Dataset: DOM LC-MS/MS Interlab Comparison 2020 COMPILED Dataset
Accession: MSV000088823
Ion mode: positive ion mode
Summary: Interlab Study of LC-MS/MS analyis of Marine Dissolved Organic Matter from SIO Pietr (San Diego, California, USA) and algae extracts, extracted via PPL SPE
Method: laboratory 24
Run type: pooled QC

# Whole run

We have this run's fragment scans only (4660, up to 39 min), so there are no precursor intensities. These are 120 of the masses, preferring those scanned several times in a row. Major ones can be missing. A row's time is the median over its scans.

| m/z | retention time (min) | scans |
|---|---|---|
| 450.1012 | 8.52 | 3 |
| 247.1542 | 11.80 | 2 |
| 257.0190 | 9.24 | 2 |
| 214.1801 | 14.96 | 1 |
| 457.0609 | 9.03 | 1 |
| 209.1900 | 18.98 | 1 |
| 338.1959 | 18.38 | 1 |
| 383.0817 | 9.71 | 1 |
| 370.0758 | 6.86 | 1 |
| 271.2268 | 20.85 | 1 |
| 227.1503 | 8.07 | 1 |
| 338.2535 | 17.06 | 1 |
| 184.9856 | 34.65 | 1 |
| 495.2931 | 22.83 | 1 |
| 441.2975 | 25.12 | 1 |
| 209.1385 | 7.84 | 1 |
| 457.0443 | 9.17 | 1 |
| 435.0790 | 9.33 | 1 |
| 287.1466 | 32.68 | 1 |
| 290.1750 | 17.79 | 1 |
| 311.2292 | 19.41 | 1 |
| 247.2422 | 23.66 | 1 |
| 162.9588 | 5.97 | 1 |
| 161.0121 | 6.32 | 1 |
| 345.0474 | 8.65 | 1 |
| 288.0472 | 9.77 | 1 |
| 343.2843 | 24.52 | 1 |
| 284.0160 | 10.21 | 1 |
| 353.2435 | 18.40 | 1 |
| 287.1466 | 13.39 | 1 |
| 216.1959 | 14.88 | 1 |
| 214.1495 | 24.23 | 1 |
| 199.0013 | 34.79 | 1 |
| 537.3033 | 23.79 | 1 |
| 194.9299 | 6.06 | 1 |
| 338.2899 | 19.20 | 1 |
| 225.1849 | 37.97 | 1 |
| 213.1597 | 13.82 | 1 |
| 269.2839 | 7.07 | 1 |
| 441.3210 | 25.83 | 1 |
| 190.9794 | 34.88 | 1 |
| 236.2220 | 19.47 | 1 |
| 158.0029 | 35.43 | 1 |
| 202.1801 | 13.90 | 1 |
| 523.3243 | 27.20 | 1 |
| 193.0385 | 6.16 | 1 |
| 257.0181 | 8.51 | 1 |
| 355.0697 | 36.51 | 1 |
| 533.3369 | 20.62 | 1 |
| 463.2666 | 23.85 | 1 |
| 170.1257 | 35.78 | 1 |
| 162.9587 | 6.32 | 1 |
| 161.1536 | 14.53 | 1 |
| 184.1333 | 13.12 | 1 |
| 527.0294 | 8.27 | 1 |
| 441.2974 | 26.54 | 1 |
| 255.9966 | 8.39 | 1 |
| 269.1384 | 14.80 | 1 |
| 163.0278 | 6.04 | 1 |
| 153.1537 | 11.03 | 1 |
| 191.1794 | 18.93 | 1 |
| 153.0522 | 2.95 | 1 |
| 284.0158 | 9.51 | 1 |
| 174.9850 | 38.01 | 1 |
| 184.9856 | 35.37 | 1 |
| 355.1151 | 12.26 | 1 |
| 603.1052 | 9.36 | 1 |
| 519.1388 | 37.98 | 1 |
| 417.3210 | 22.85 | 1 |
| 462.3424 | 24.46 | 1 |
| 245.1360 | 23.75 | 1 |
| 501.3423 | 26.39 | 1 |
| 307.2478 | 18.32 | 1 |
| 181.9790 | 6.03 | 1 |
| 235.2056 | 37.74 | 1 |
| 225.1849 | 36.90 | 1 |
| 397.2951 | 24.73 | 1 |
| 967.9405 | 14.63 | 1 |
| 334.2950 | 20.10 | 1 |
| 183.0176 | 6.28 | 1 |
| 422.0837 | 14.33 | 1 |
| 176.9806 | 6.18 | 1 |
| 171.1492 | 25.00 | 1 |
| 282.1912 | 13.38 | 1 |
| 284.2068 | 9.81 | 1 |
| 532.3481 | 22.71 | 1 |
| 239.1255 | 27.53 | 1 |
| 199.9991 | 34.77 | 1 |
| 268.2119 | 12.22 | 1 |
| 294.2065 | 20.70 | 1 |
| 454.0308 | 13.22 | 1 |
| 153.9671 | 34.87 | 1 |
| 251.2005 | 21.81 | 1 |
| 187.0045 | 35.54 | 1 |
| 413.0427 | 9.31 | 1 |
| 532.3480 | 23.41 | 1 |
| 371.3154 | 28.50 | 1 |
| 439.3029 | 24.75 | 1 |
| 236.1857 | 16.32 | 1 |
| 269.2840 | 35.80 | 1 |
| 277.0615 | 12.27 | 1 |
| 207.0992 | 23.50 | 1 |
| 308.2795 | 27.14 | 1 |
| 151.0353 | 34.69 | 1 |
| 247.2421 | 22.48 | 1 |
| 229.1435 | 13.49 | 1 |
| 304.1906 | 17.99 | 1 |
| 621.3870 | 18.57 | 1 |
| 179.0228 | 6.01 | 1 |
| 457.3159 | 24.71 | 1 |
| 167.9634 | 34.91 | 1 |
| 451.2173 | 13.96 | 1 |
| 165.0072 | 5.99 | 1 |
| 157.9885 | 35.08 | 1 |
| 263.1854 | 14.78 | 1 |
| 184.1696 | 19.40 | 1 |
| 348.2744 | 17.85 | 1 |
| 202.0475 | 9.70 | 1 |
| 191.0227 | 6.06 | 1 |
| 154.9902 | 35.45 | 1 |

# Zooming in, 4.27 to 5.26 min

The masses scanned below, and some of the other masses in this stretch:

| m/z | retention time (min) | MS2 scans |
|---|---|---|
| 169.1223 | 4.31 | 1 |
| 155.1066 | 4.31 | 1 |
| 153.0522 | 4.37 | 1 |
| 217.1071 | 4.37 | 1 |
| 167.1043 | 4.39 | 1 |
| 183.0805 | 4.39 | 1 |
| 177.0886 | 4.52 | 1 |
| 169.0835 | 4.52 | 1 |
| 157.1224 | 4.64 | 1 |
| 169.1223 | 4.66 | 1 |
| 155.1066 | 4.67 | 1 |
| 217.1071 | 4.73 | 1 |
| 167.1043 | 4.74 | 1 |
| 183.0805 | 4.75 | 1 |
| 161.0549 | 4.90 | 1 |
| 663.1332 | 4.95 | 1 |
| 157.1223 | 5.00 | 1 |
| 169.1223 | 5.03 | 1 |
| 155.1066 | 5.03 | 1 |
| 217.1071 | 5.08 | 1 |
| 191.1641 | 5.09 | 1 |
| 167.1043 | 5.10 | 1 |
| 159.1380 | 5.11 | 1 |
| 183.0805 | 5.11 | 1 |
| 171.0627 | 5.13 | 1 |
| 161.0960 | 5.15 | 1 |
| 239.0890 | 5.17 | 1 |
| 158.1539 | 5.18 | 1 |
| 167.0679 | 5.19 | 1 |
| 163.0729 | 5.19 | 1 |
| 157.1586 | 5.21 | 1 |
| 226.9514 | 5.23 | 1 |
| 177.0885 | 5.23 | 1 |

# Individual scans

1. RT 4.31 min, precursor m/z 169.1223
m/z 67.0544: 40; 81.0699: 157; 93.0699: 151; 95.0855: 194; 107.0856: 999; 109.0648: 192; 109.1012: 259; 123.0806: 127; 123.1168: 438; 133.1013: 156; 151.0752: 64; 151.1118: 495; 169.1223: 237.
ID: Peaks explained: 151.1118 C10H15O+, 107.0856 C8H11+. C10H17O2+; most likely C10H16O2 as [M+H]+. No structure assigned. (p = 0.94)

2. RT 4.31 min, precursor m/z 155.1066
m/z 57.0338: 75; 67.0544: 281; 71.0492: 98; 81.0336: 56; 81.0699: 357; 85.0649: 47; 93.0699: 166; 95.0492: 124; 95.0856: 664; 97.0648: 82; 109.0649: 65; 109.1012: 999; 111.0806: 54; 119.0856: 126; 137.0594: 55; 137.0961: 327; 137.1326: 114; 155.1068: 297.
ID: Fragment formulas: 109.1012 C8H13+, 95.0856 C7H11+, 81.0699 C6H9+. C9H15O2+; most likely C9H14O2 as [M+H]+. No structure assigned. (p = 0.82).
Possible structures for C9H14O2 [M+H]+ (probability): 5-pent-1-enyloxolan-2-one, CCCC=CC1CCC(=O)O1, p=18%; something else, p=82%

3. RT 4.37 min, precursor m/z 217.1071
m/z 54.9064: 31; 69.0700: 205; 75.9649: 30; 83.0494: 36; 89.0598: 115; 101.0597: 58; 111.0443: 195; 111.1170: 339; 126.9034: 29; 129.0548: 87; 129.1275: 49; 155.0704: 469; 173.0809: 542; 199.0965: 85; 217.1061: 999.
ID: Assigned product ions: 173.0809 C8H13O4+, 155.0704 C8H11O3+. C10H17O5+; most likely C10H16O5 as [M+H]+. No structure assigned. (p = 0.81).
Possible structures (probability): Lactone G (AA-DEG), O=C1CCCCC(=O)OCCOCCO1 as [M+H]+, p=32%; bis(2-hydroxyethyl) hexanedioate, O=C(CCCCC(=O)OCCO)OCCO as [M+H-H2O]+, p=8%; something else, p=60%

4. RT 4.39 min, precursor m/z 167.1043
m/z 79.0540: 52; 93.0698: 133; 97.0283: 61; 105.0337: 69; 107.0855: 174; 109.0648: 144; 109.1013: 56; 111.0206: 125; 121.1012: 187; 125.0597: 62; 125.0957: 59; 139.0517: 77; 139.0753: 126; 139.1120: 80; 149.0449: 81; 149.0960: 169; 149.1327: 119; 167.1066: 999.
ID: Assigned ions: 149.0960 C10H13O+, 139.0753 C8H11O2+, 121.1012 C9H13+, 109.0648 C7H9O+, 107.0855 C8H11+, 93.0698 C7H9+. Ion formula C10H15O2+; adduct and structure open. (p = 0.92).
Possible structures for C10H14O2 [M+H]+ (probability): C=C(C)C1CC(=O)C2(C)OC2C1, p=21%; 4-[(E)-4-methylpent-1-enyl]-3H-furan-2-one, CC(C)CC=CC1=COC(=O)C1, p=11%; Oxocamphor, CC1(C)C2CCC1(C=O)C(=O)C2, p=8%; 1,8-dimethylbicyclo[2.2.2]octane-2,5-dione, CC1CC2(C)CC(=O)C1CC2=O, p=8%; 2-butyl-3-ethenyl-2H-furan-5-one, C=CC1=CC(=O)OC1CCCC, p=5%; something else, p=47%

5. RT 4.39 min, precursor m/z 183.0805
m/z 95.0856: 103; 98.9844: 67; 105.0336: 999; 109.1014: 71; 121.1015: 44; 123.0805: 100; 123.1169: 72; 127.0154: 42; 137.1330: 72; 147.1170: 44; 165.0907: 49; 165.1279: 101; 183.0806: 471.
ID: C13H11O+; most likely C13H10O as [M+H]+. No structure assigned. (p = 0.96).
Possible structures for C13H10O [M+H]+ (probability): Benzophenone, O=C(c1ccccc1)c1ccccc1, p=35%; something else, p=65%

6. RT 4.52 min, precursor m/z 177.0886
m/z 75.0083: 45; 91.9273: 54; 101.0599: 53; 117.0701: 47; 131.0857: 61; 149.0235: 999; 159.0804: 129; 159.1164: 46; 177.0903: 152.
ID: Ion formula C9H14NaO2+; adduct and structure open. Another ion of the same compound would help confirm this. Much of the strong signal is not assigned to this ion.

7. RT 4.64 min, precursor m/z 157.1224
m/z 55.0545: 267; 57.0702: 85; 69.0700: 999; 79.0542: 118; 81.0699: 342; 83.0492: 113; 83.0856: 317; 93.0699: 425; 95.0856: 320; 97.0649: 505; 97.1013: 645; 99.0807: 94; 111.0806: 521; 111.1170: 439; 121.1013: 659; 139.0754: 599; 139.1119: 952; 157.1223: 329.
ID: Fragment formulas: 139.1119 C9H15O+, 121.1013 C9H13+, 111.0806 C7H11O+, 97.1013 C7H13+, 97.0649 C6H9O+, 69.0700 C5H9+. C9H17O2+; most likely C9H16O2 as [M+H]+. No structure assigned. (p = 0.94). Class: Lactones.
Possible structures for C9H16O2 [M+H]+ (probability): Hept-trans-2-en-1-yl acetate, CCCCC=CCOC(C)=O, p=3%; hex-2-en-1-yl propanoate, CCCC=CCOC(=O)CC, p=3%; Delta-nonalactone, CCCCC1CCCC(=O)O1, p=3%; Allyl hexanoate, C=CCOC(=O)CCCCC, p=3%; something else, p=88%

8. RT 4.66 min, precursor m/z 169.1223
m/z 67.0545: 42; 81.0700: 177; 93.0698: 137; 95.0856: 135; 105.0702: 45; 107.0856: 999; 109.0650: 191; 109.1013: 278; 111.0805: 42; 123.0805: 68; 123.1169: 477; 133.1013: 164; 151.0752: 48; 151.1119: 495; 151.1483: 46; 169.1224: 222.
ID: Fragment formulas: 151.1119 C10H15O+, 107.0856 C8H11+. C10H17O2+; most likely C10H16O2 as [M+H]+. No structure assigned. (p = 0.96)

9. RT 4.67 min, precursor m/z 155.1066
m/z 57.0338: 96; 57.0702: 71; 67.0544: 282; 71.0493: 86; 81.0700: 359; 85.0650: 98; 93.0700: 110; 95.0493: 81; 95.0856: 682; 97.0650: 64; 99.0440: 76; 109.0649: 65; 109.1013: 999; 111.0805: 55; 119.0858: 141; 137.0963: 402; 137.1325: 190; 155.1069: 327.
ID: Fragment formulas: 137.0963 C9H13O+, 119.0858 C9H11+, 109.1013 C8H13+, 95.0856 C7H11+, 81.0700 C6H9+, 67.0544 C5H7+. C9H15O2+; most likely C9H14O2 as [M+H]+. No structure assigned. (p = 0.82).
Possible structures for C9H14O2 [M+H]+ (probability): 5-pent-1-enyloxolan-2-one, CCCC=CC1CCC(=O)O1, p=18%; something else, p=82%

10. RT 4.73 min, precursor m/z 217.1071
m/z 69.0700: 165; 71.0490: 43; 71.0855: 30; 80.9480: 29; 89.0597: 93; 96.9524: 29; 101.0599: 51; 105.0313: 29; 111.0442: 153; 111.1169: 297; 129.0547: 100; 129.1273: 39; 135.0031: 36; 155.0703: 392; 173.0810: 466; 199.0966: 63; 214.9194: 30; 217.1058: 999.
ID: Assigned product ions: 173.0810 C8H13O4+, 155.0703 C8H11O3+, 129.0547 C6H9O3+, 111.1169 C8H15+, 111.0442 C6H7O2+, 69.0700 C5H9+. C10H17O5+; most likely C10H16O5 as [M+H]+. No structure assigned. (p = 0.80).
Possible structures (probability): Lactone G (AA-DEG), O=C1CCCCC(=O)OCCOCCO1 as [M+H]+, p=31%; bis(2-hydroxyethyl) hexanedioate, O=C(CCCCC(=O)OCCO)OCCO as [M+H-H2O]+, p=8%; something else, p=61%

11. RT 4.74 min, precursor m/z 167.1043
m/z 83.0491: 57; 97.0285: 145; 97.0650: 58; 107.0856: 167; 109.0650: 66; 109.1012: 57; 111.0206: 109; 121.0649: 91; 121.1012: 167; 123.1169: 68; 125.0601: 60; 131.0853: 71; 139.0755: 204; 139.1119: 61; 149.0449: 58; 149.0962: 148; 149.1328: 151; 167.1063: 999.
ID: Peaks explained: 149.0962 C10H13O+, 139.0755 C8H11O2+, 121.1012 C9H13+, 107.0856 C8H11+. Ion formula C10H15O2+; adduct and structure open. (p = 0.92)

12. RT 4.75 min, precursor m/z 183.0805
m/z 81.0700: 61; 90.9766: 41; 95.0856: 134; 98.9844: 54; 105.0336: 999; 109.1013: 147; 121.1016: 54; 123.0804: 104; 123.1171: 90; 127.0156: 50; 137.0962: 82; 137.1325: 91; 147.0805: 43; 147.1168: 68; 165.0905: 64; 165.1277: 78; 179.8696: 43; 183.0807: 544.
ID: C13H11O+; most likely C13H10O as [M+H]+. No structure assigned. (p = 0.96).
Possible structures for C13H10O [M+H]+ (probability): Benzophenone, O=C(c1ccccc1)c1ccccc1, p=35%; something else, p=65%

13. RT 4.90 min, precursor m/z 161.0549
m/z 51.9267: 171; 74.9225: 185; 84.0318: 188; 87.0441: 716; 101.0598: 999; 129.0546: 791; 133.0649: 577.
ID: By mass alone: 87.0441 C4H7O2+.

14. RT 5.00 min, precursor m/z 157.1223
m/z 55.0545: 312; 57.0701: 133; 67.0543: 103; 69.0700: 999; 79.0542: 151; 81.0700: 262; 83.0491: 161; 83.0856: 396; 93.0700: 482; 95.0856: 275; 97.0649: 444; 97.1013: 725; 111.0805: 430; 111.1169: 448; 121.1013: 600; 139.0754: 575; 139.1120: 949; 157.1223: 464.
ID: Assigned product ions: 139.1120 C9H15O+, 69.0700 C5H9+. C9H17O2+; most likely C9H16O2 as [M+H]+. No structure assigned. (p = 0.94). Class: Lactones.
Possible structures for C9H16O2 [M+H]+ (probability): Hept-trans-2-en-1-yl acetate, CCCCC=CCOC(C)=O, p=3%; hex-2-en-1-yl propanoate, CCCC=CCOC(=O)CC, p=3%; Delta-nonalactone, CCCCC1CCCC(=O)O1, p=3%; Allyl hexanoate, C=CCOC(=O)CCCCC, p=3%; something else, p=88%

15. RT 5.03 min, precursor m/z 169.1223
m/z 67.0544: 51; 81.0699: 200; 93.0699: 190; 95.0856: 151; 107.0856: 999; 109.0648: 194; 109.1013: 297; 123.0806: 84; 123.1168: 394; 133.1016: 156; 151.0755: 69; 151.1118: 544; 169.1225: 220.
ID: Fragment formulas: 151.1118 C10H15O+, 123.1168 C9H15+, 109.1013 C8H13+, 107.0856 C8H11+. C10H17O2+; most likely C10H16O2 as [M+H]+. No structure assigned. (p = 0.95)

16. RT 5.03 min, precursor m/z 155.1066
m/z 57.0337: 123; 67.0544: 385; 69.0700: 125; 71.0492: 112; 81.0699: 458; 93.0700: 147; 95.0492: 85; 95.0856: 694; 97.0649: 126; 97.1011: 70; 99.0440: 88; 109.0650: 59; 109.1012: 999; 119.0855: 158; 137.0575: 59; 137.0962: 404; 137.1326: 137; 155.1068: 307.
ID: Assigned product ions: 137.0962 C9H13O+, 119.0855 C9H11+, 109.1012 C8H13+, 95.0856 C7H11+, 81.0699 C6H9+, 67.0544 C5H7+. C9H15O2+; most likely C9H14O2 as [M+H]+. No structure assigned. (p = 0.82).
Possible structures for C9H14O2 [M+H]+ (probability): 5-pent-1-enyloxolan-2-one, CCCC=CC1CCC(=O)O1, p=18%; something else, p=82%

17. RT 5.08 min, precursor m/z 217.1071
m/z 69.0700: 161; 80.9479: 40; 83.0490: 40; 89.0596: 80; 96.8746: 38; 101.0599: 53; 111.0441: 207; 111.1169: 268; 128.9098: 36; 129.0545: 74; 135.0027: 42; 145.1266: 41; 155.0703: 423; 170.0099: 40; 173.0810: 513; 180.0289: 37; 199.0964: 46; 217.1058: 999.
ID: Assigned ions: 173.0810 C8H13O4+, 155.0703 C8H11O3+, 111.1169 C8H15+, 111.0441 C6H7O2+, 89.0596 C4H9O2+, 69.0700 C5H9+. C10H17O5+; most likely C10H16O5 as [M+H]+. No structure assigned. (p = 0.80).
Possible structures (probability): Lactone G (AA-DEG), O=C1CCCCC(=O)OCCOCCO1 as [M+H]+, p=31%; bis(2-hydroxyethyl) hexanedioate, O=C(CCCCC(=O)OCCO)OCCO as [M+H-H2O]+, p=8%; something else, p=61%

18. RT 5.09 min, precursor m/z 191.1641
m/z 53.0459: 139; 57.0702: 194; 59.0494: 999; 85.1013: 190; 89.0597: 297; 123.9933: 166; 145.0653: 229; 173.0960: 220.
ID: C10H23O3+; most likely C10H22O3 as [M+H]+. No structure assigned. (p = 0.94) Class: Organooxygen compounds.

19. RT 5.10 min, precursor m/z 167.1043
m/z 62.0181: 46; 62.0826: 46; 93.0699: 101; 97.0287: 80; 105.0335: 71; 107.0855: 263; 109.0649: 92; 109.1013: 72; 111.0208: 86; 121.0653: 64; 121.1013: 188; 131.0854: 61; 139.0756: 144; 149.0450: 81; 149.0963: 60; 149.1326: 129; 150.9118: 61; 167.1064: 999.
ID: Assigned product ions: 139.0756 C8H11O2+, 121.1013 C9H13+, 109.0649 C7H9O+, 107.0855 C8H11+, 97.0287 C5H5O2+, 93.0699 C7H9+. Ion formula C10H15O2+; adduct and structure open. (p = 0.92)

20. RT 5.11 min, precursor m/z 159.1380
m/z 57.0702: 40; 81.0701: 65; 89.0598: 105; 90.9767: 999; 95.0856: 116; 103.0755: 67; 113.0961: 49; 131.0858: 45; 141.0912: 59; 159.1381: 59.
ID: Fragments: 113.0961 C7H13O+, 103.0755 C5H11O2+, 95.0856 C7H11+, 81.0701 C6H9+, 57.0702 C4H9+. C9H19O2+; most likely C9H18O2 as [M+H]+. No structure assigned. Much of the strong signal is not assigned to this ion.

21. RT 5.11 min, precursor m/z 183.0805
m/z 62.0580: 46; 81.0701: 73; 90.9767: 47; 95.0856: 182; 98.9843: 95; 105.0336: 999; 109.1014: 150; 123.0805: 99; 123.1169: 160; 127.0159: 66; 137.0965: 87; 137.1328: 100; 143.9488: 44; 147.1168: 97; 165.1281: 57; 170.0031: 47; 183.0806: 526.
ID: C13H11O+; most likely C13H10O as [M+H]+. No structure assigned. (p = 0.95).
Possible structures for C13H10O [M+H]+ (probability): Benzophenone, O=C(c1ccccc1)c1ccccc1, p=35%; something else, p=65%

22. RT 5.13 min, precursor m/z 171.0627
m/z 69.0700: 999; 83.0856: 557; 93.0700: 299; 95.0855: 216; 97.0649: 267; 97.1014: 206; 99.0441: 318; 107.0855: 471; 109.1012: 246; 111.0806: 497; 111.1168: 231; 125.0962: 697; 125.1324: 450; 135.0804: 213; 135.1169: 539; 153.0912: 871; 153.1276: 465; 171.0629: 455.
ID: Assigned product ions: 99.0441 C5H7O2+, 97.0649 C6H9O+, 69.0700 C5H9+. C6H12NaO4+; most likely C6H12O4 as [M+Na]+. No structure assigned.

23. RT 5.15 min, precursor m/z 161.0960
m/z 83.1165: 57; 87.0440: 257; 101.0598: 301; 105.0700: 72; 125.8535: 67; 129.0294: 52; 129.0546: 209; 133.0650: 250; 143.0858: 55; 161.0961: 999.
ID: Mass differences fit H2O to 143.0858, C2H4 to 133.0650. Ion formula probably C11H13O+. May be an in-source fragment.

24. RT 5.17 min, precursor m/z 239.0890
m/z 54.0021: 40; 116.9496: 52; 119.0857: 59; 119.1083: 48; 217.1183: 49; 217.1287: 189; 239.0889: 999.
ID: Ion formula probably C10H16NaO5+. Another ion of the same compound would help confirm this.

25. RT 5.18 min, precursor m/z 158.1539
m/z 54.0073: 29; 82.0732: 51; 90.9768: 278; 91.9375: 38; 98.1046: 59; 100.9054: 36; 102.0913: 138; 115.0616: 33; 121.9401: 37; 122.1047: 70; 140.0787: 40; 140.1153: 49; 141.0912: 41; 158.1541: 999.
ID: Mass differences fit C4H8 to 102.0913. Ion formula probably C9H20NO+. A better scan would help confirm this.

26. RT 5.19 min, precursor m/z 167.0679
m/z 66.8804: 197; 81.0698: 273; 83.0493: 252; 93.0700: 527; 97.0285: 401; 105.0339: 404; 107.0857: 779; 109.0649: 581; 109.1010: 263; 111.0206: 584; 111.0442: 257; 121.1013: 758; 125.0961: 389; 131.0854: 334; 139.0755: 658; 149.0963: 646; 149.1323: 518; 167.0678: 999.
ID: Ion formula probably C7H12NaO3+. Another ion of the same compound would help confirm this.

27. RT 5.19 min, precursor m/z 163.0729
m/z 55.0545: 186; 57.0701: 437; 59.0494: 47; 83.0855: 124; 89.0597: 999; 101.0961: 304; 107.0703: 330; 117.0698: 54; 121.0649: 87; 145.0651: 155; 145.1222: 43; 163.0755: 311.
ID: Fragment formulas: 145.0651 C10H9O+, 121.0649 C8H9O+, 117.0698 C9H9+, 59.0494 C3H7O+, 55.0545 C4H7+. C10H11O2+; most likely C10H10O2 as [M+H]+. No structure assigned.

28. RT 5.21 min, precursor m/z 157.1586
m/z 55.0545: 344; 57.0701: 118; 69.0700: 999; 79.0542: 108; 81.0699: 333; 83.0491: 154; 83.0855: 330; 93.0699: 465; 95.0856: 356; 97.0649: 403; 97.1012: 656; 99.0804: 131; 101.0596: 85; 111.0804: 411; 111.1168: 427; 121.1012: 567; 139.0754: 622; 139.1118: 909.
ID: Fragment formulas: 111.1168 C8H15+, 97.1012 C7H13+, 95.0856 C7H11+, 81.0699 C6H9+, 69.0700 C5H9+, 55.0545 C4H7+. C10H21O+; most likely C10H20O as [M+H]+. No structure assigned. (p = 0.96).
Possible structures for C10H20O [M+H]+ (probability): Menthol(-), CC1CCC(C(C)C)C(O)C1, p=8%; Dihydromyrcenol, C=CC(C)CCCC(C)(C)O, p=6%; Rhodinol, C=C(C)CCCC(C)CCO, p=4%; something else, p=82%

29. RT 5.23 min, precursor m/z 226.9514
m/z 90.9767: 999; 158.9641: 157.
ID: Reads as salt cluster ion. (p = 0.65)

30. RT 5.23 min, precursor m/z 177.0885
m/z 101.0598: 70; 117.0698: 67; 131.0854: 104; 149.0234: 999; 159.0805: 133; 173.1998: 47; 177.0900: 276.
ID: Ion formula C9H14NaO2+; adduct and structure open. Another ion of the same compound would help confirm this. Much of the strong signal is not assigned to this ion.

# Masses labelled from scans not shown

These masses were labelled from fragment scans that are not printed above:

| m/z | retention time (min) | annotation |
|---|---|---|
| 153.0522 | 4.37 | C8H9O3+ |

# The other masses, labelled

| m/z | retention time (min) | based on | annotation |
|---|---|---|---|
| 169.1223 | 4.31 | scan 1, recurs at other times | probably C10H16O2 [M+H]+ (perhaps background, or a peak's tail) |
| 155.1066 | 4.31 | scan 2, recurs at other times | probably C9H14O2 [M+H]+ (perhaps background, or a peak's tail) |
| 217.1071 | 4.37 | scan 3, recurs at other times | probably C10H16O5 [M+H]+ (perhaps background, or a peak's tail) |
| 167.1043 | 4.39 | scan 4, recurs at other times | C10H15O2+ (perhaps background, or a peak's tail) |
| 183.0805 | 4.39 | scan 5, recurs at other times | probably C13H10O [M+H]+ (perhaps background, or a peak's tail) |
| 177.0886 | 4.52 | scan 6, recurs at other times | probably C9H14NaO2+ (the spectrum may be mixed) (perhaps background, or a peak's tail) |
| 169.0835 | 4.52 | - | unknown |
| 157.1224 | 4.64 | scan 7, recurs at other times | probably C9H16O2 [M+H]+ (perhaps background, or a peak's tail) |
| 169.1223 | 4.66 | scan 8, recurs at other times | probably C10H16O2 [M+H]+ (perhaps background, or a peak's tail) |
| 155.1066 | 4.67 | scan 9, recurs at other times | probably C9H14O2 [M+H]+ (perhaps background, or a peak's tail) |
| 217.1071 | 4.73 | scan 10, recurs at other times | probably C10H16O5 [M+H]+ (perhaps background, or a peak's tail) |
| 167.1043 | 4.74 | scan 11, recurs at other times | C10H15O2+ (perhaps background, or a peak's tail) |
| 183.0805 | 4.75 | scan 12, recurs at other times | probably C13H10O [M+H]+ (perhaps background, or a peak's tail) |
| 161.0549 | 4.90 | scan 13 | unknown |
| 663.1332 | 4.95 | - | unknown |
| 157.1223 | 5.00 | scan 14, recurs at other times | probably C9H16O2 [M+H]+ (perhaps background, or a peak's tail) |
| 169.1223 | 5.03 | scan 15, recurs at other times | probably C10H16O2 [M+H]+ (perhaps background, or a peak's tail) |
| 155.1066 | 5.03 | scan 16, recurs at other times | probably C9H14O2 [M+H]+ (perhaps background, or a peak's tail) |
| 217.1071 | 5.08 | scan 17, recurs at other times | probably C10H16O5 [M+H]+ (perhaps background, or a peak's tail) |
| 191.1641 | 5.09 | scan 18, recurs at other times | probably C10H22O3 [M+H]+ (perhaps background, or a peak's tail) |
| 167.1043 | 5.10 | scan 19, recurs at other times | C10H15O2+ (perhaps background, or a peak's tail) |
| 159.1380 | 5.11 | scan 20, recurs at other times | probably C9H18O2 [M+H]+ (the spectrum may be mixed) (perhaps background, or a peak's tail) |
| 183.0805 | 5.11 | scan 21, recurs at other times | probably C13H10O [M+H]+ (perhaps background, or a peak's tail) |
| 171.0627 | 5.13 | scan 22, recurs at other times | probably C6H12O4 [M+Na]+ (perhaps background, or a peak's tail) |
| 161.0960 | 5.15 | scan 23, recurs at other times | tentatively C11H13O+ (perhaps background, or a peak's tail) |
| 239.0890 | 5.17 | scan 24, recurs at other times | tentatively C10H16NaO5+ (perhaps background, or a peak's tail) |
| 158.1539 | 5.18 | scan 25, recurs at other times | tentatively C9H20NO+ (perhaps background, or a peak's tail) |
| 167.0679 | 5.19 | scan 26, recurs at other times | tentatively C7H12NaO3+ (perhaps background, or a peak's tail) |
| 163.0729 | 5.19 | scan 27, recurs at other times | probably C10H10O2 [M+H]+ (perhaps background, or a peak's tail) |
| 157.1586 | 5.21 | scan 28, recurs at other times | probably C10H20O [M+H]+ (perhaps background, or a peak's tail) |
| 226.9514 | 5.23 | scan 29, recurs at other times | probably a salt cluster ion (perhaps background, or a peak's tail) |
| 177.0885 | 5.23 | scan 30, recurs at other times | probably C9H14NaO2+ (the spectrum may be mixed) (perhaps background, or a peak's tail) |